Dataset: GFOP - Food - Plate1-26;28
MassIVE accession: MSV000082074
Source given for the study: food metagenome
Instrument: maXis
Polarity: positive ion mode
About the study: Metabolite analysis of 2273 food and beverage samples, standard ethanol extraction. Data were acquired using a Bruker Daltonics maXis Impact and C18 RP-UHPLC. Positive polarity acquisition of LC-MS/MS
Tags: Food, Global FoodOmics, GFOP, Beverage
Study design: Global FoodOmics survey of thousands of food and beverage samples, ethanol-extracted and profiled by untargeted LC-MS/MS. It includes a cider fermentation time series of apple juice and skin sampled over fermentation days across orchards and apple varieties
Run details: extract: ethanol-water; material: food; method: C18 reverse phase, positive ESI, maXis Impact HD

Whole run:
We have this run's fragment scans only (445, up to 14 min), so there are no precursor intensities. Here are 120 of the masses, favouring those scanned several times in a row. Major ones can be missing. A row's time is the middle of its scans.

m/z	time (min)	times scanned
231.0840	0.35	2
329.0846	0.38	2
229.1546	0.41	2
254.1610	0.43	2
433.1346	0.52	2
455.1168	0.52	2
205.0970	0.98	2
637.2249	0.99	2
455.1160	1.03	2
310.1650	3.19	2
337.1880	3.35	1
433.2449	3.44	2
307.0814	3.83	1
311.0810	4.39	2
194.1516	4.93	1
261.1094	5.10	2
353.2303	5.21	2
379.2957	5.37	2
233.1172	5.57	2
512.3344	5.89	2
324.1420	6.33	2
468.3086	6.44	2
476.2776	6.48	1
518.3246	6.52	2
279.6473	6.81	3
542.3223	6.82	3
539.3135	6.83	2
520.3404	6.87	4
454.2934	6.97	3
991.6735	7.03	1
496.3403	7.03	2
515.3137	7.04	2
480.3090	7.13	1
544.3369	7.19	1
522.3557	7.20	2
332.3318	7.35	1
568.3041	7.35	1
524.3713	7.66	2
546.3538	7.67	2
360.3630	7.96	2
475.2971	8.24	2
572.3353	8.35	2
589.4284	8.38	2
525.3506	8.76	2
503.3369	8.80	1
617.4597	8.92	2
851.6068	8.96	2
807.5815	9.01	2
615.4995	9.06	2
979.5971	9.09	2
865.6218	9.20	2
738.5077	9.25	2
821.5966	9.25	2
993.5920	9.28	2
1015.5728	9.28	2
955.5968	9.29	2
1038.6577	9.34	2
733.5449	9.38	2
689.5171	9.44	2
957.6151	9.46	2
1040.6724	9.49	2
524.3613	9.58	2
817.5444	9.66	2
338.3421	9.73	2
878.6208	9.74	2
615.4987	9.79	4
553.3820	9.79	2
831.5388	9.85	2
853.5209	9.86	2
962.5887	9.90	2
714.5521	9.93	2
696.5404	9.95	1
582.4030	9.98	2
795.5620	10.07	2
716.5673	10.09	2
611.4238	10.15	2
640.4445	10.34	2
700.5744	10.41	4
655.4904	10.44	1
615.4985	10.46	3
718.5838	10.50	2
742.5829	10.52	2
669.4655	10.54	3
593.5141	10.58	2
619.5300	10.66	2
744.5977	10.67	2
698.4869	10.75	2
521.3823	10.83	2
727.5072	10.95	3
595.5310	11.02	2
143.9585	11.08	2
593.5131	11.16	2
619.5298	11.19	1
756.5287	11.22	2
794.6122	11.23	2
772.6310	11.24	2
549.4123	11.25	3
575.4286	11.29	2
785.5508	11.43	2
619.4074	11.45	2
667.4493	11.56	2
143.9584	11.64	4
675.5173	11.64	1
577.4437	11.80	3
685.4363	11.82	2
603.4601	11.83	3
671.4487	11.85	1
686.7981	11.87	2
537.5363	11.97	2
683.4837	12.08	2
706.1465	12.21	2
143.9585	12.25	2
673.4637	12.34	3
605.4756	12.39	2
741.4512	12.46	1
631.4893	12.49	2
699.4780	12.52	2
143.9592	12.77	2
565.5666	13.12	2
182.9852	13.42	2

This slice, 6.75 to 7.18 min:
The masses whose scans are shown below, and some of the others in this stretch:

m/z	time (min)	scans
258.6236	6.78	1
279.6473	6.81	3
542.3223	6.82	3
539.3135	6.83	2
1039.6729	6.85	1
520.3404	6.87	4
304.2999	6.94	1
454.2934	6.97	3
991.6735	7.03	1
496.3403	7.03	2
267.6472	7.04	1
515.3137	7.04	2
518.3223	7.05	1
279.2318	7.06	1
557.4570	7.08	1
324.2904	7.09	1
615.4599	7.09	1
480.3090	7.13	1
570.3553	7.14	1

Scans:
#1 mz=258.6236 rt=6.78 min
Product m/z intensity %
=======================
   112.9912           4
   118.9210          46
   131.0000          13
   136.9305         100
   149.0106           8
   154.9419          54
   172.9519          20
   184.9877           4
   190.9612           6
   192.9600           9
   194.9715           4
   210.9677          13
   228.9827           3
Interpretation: Reads as inorganic or metal-containing ion. Estimated probability 0.80.

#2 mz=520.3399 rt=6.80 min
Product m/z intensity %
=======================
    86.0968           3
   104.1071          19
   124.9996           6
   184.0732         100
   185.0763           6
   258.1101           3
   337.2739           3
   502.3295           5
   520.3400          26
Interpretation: LPC 18:2, C26H50NO7P, [M+H]+; lysophosphatidylcholine by its class-specific fragments.
Peak assignments:
520.3400 = C26H51NO7P+ (precursor)
502.3295 = C26H49NO6P+ loss of H2O
184.0732 = C5H15NO4P+
124.9996 = C2H6O4P+
104.1071 = C5H14NO+

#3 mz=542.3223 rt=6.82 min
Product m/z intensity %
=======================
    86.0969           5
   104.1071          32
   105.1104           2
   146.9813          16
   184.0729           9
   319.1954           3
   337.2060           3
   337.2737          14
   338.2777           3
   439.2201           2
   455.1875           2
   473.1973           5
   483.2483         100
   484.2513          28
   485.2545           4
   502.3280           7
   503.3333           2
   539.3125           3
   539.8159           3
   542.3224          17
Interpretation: Comes out with scan 2, and the two masses fit one molecule, C26H50NO7P, as [M+H]+ there and [M+Na]+ here. The ion is then C26H50NNaO7P+.
Peak assignments:
483.2483 = C23H41NaO7P+ loss of C3H9N
337.2737 = C21H37O3+
146.9813 = C2H5NaO4P+
104.1071 = C5H14NO+
86.0969 = C5H12N+

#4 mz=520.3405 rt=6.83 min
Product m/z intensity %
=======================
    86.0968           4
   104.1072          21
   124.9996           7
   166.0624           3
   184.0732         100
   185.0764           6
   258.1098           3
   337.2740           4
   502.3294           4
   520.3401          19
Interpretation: [M+H]+ of LPC 18:2, C26H50NO7P (rule-based lipid annotation). Double-bond position and branching are not determined.
Peak assignments:
520.3401 = C26H51NO7P+ (precursor)
502.3294 = C26H49NO6P+ loss of H2O
184.0732 = C5H15NO4P+
124.9996 = C2H6O4P+
104.1072 = C5H14NO+
86.0968 = C5H12N+

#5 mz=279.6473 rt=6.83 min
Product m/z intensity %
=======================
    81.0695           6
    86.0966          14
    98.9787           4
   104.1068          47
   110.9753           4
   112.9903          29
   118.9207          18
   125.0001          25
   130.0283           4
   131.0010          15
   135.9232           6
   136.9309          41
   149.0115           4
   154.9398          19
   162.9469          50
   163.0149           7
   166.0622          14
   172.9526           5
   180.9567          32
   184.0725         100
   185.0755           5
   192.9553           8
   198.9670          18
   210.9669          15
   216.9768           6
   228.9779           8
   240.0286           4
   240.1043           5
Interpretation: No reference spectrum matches. Formula: undetermined.

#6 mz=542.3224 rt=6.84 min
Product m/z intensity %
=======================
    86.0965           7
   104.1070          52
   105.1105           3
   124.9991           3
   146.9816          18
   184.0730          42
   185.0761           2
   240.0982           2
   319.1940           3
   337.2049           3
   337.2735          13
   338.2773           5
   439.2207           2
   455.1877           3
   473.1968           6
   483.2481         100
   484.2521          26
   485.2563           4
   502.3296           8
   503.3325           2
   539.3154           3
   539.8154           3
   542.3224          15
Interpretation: Appears at about the same time as scan 2, and the two masses fit one molecule, C26H50NO7P, as [M+H]+ there and [M+Na]+ here. The ion is then C26H50NNaO7P+.
Peak assignments:
502.3296 = C26H49NO6P+ loss of HNaO
483.2481 = C23H41NaO7P+ loss of C3H9N
337.2735 = C21H37O3+
146.9816 = C2H5NaO4P+
104.1070 = C5H14NO+
86.0965 = C5H12N+

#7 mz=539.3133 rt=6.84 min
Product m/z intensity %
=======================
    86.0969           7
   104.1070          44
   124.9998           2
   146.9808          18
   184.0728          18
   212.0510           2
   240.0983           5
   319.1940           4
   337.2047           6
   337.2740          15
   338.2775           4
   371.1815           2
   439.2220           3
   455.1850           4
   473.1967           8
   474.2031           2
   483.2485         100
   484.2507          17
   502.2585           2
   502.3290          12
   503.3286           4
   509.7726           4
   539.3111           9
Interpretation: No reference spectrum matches. Formula: undetermined. Small ions: 104.1070 C5H14NO+, 86.0969 C5H12N+.

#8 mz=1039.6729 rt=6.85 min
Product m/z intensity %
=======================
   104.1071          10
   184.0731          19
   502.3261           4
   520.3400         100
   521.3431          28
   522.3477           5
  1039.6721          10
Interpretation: Comes out with scan 2, and the two masses fit one molecule, C26H50NO7P, as [M+H]+ there and [2M+H]+ here. The ion is then C52H101N2O14P2+.

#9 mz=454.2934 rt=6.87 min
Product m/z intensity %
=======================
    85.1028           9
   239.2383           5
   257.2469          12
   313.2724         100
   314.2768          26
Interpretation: [M+H]+ of LPE 16:0, C21H44NO7P (rule-based lipid annotation).
Peak assignments:
257.2469 = C16H33O2+ loss of C5H12NO5P

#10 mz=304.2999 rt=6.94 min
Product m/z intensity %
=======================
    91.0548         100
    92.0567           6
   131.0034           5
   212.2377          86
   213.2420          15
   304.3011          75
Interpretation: [M]+ of C21H38N: Benzododecinium, CCCCCCCCCCCC[N+](C)(C)Cc1ccccc1, or an isomer much like it. Estimated probability 0.96.
Peak assignments:
304.3011 = C21H38N+ (precursor)
212.2377 = C14H30N+ loss of C7H8
91.0548 = C7H7+

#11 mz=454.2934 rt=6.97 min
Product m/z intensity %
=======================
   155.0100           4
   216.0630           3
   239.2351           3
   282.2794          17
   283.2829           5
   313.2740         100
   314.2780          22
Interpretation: lysophosphatidylethanolamine; LPE 16:0; C21H44NO7P; [M+H]+.
Peak assignments:
313.2740 = C19H37O3+ loss of C2H8NO4P
282.2794 = C18H36NO+ loss of C3H9O6P

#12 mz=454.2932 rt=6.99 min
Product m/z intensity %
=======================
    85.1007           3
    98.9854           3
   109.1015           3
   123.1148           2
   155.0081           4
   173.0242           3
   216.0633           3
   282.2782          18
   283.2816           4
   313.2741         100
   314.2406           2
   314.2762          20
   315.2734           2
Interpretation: LPE 16:0, C21H44NO7P, [M+H]+; lysophosphatidylethanolamine by its class-specific fragments.
Peak assignments:
313.2741 = C19H37O3+ loss of C2H8NO4P

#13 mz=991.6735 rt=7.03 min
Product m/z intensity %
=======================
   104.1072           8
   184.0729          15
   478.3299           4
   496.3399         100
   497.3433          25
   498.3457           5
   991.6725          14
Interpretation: Ion formula C48H101N2O14P2+; adduct and structure open. Estimated probability 0.98. Likely class: Glycerophospholipids.
Peak assignments:
991.6725 = C48H101N2O14P2+ (precursor)
496.3399 = C24H51NO7P+
478.3299 = C24H49NO6P+
184.0729 = C5H15NO4P+
104.1072 = C5H14NO+

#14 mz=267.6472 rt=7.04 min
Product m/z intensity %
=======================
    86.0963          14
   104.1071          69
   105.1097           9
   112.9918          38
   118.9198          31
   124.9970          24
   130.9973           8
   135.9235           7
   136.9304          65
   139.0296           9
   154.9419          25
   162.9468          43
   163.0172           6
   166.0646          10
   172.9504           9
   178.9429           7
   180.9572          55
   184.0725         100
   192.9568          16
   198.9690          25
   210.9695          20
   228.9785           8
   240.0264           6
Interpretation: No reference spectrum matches. Formula: undetermined.

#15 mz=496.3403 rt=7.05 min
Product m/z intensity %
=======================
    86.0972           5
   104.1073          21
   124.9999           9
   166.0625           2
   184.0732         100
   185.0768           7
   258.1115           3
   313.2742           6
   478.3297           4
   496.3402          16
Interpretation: LPC 16:0, C24H50NO7P, [M+H]+; lysophosphatidylcholine by its class-specific fragments.
Peak assignments:
496.3402 = C24H51NO7P+ (precursor)
478.3297 = C24H49NO6P+ loss of H2O
313.2742 = C19H37O3+ loss of C5H14NO4P
184.0732 = C5H15NO4P+
124.9999 = C2H6O4P+
104.1073 = C5H14NO+
86.0972 = C5H12N+

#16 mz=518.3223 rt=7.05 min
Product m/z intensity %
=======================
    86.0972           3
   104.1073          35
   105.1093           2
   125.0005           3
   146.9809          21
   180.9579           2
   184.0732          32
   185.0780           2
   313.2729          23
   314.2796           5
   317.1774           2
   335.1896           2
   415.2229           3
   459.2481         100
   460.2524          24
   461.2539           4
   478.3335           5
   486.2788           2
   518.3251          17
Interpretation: Comes out with scan 15, and the two masses fit one molecule, C24H50NO7P, as [M+H]+ there and [M+Na]+ here. Level 3: C24H50NO7P | [M+Na]+ | LPC 16:0 or isomer.
Peak assignments:
459.2481 = C21H41NaO7P+ loss of C3H9N
415.2229 = C19H37NaO6P+ loss of C5H13NO
313.2729 = C19H37O3+
146.9809 = C2H5NaO4P+
104.1073 = C5H14NO+
86.0972 = C5H12N+

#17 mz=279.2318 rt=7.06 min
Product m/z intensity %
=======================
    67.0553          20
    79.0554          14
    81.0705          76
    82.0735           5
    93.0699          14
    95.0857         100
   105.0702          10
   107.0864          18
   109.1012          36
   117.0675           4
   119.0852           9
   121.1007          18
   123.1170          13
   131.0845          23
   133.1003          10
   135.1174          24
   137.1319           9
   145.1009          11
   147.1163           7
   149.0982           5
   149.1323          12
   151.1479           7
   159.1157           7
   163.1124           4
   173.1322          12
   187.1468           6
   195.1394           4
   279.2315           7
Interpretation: Likely the lipid FA 18:3 (C18H30O2, [M+H]+). Estimated probability 0.82.
Peak assignments:
279.2315 = C18H31O2+ (precursor)
151.1479 = C11H19+ loss of C7H12O2
149.1323 = C11H17+ loss of C7H14O2
147.1163 = C11H15+ loss of C7H16O2
145.1009 = C11H13+
137.1319 = C10H17+ loss of C8H14O2
135.1174 = C10H15+ loss of C8H16O2
133.1003 = C10H13+ loss of C8H18O2
123.1170 = C9H15+ loss of C9H16O2
121.1007 = C9H13+ loss of C9H18O2
119.0852 = C9H11+ loss of C9H20O2
109.1012 = C8H13+ loss of C10H18O2
107.0864 = C8H11+ loss of C10H20O2
105.0702 = C8H9+ loss of C10H22O2
95.0857 = C7H11+ loss of C11H20O2
93.0699 = C7H9+ loss of C11H22O2
81.0705 = C6H9+ loss of C12H22O2

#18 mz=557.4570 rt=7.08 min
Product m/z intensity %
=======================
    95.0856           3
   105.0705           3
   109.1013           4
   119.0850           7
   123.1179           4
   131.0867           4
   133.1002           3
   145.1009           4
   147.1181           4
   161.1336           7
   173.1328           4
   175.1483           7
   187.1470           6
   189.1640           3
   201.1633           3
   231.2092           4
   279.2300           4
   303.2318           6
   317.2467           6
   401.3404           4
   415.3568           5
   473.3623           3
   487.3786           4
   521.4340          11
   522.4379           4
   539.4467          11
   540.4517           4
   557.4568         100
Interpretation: Appears at about the same time as scan 17, and together they fit one molecule, C18H30O2, as [M+H]+ there and [2M+H]+ here. So this ion is probably C36H61O4+.
Peak assignments:
557.4568 = C36H61O4+ (precursor)
539.4467 = C36H59O3+ loss of H2O
521.4340 = C36H57O2+ loss of 2 H2O
487.3786 = C31H51O4+ loss of C5H10
473.3623 = C30H49O4+ loss of C6H12
415.3568 = C28H47O2+ loss of C8H14O2
401.3404 = C27H45O2+ loss of C9H16O2
317.2467 = C21H33O2+
303.2318 = C20H31O2+
201.1633 = C15H21+
189.1640 = C14H21+
175.1483 = C13H19+
173.1328 = C13H17+
145.1009 = C11H13+
123.1179 = C9H15+
119.0850 = C9H11+
109.1013 = C8H13+
105.0705 = C8H9+
95.0856 = C7H11+

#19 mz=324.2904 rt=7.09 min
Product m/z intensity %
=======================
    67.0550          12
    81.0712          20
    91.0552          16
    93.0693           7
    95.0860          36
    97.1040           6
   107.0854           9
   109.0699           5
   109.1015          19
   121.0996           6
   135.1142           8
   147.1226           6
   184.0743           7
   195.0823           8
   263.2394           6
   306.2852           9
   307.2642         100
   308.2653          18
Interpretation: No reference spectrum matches. Candidate ion formulas, none certain: C20H38NO2+ 0.76. Top candidate: [M+H]+ of C20H37NO2. Under C20H38NO2+: assigned ions: 307.2642 C20H35O2+, 109.1015 C8H13+, 107.0854 C8H11+, 95.0860 C7H11+, 93.0693 C7H9+, 91.0552 C7H7+, 67.0550 C5H7+. Losses from the precursor: NH3 to 307.2642.

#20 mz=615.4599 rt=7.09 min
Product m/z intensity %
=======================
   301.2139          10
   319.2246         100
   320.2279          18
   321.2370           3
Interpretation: Ion formula C36H64NaO6+; adduct and structure open. Estimated probability 0.96.
Peak assignments:
319.2246 = C18H32NaO3+
301.2139 = C18H30NaO2+

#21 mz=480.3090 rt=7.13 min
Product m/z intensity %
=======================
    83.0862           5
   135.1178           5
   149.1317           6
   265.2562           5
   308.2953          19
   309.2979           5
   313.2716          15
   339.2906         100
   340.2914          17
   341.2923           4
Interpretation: Fragments are those of a lysophosphatidylethanolamine. Mass fits LPE 18:1, C23H46NO7P, as [M+H]+.
Peak assignments:
339.2906 = C21H39O3+ loss of C2H8NO4P
308.2953 = C20H38NO+ loss of C3H9O6P
149.1317 = C11H17+
135.1178 = C10H15+
83.0862 = C6H11+

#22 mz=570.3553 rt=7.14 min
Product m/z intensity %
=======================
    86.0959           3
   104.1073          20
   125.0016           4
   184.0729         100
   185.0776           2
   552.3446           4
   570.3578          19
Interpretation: Level 3: LPC 22:5 | C30H52NO7P | [M+H]+. The chain is known only by its carbons and double bonds.
Peak assignments:
570.3578 = C30H53NO7P+ (precursor)
552.3446 = C30H51NO6P+ loss of H2O
184.0729 = C5H15NO4P+
104.1073 = C5H14NO+

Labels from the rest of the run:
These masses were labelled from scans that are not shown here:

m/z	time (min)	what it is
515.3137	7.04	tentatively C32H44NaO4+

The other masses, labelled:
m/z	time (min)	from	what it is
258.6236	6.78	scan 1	probably an inorganic or metal-containing ion
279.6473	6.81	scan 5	no label
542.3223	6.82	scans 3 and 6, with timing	probably [M+Na]+ of the molecule that gives 520.3404 (LPC 18:2)
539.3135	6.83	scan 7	no label
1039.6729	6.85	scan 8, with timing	probably [2M+H]+ of the molecule that gives 520.3404 (LPC 18:2)
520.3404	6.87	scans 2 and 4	LPC 18:2, C26H50NO7P [M+H]+
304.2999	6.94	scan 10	Benzododecinium or an isomer, C21H38N [M]+, usually a lab contaminant
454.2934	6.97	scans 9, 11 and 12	LPE 16:0, C21H44NO7P [M+H]+
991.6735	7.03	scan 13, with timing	probably [2M+H]+ of the molecule that gives 496.3403 (LPC 16:0)
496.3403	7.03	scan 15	LPC 16:0, C24H50NO7P [M+H]+
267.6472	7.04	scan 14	no label
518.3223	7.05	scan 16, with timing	probably [M+Na]+ of the molecule that gives 496.3403 (LPC 16:0)
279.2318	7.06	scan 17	likely FA 18:3, C18H30O2 [M+H]+
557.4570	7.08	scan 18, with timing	probably [2M+H]+ of the molecule that gives 279.2318 (likely FA 18:3)
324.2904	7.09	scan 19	no label
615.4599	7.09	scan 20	C36H64NaO6+
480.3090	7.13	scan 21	LPE 18:1, C23H46NO7P [M+H]+
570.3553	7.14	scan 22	LPC 22:5, C30H52NO7P [M+H]+

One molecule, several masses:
- At 6.87 min, 3 masses probably come from one molecule, LPC 18:2 (C26H50NO7P): 520.3404 [M+H]+, 542.3223 [M+Na]+ and 1039.6729 [2M+H]+.
- At 7.03 min, 3 masses probably come from one molecule, LPC 16:0 (C24H50NO7P): 496.3403 [M+H]+, 518.3223 [M+Na]+ and 991.6735 [2M+H]+.
- At 7.06 min, 2 masses probably come from one molecule, likely FA 18:3 (C18H30O2): 279.2318 [M+H]+ and 557.4570 [2M+H]+.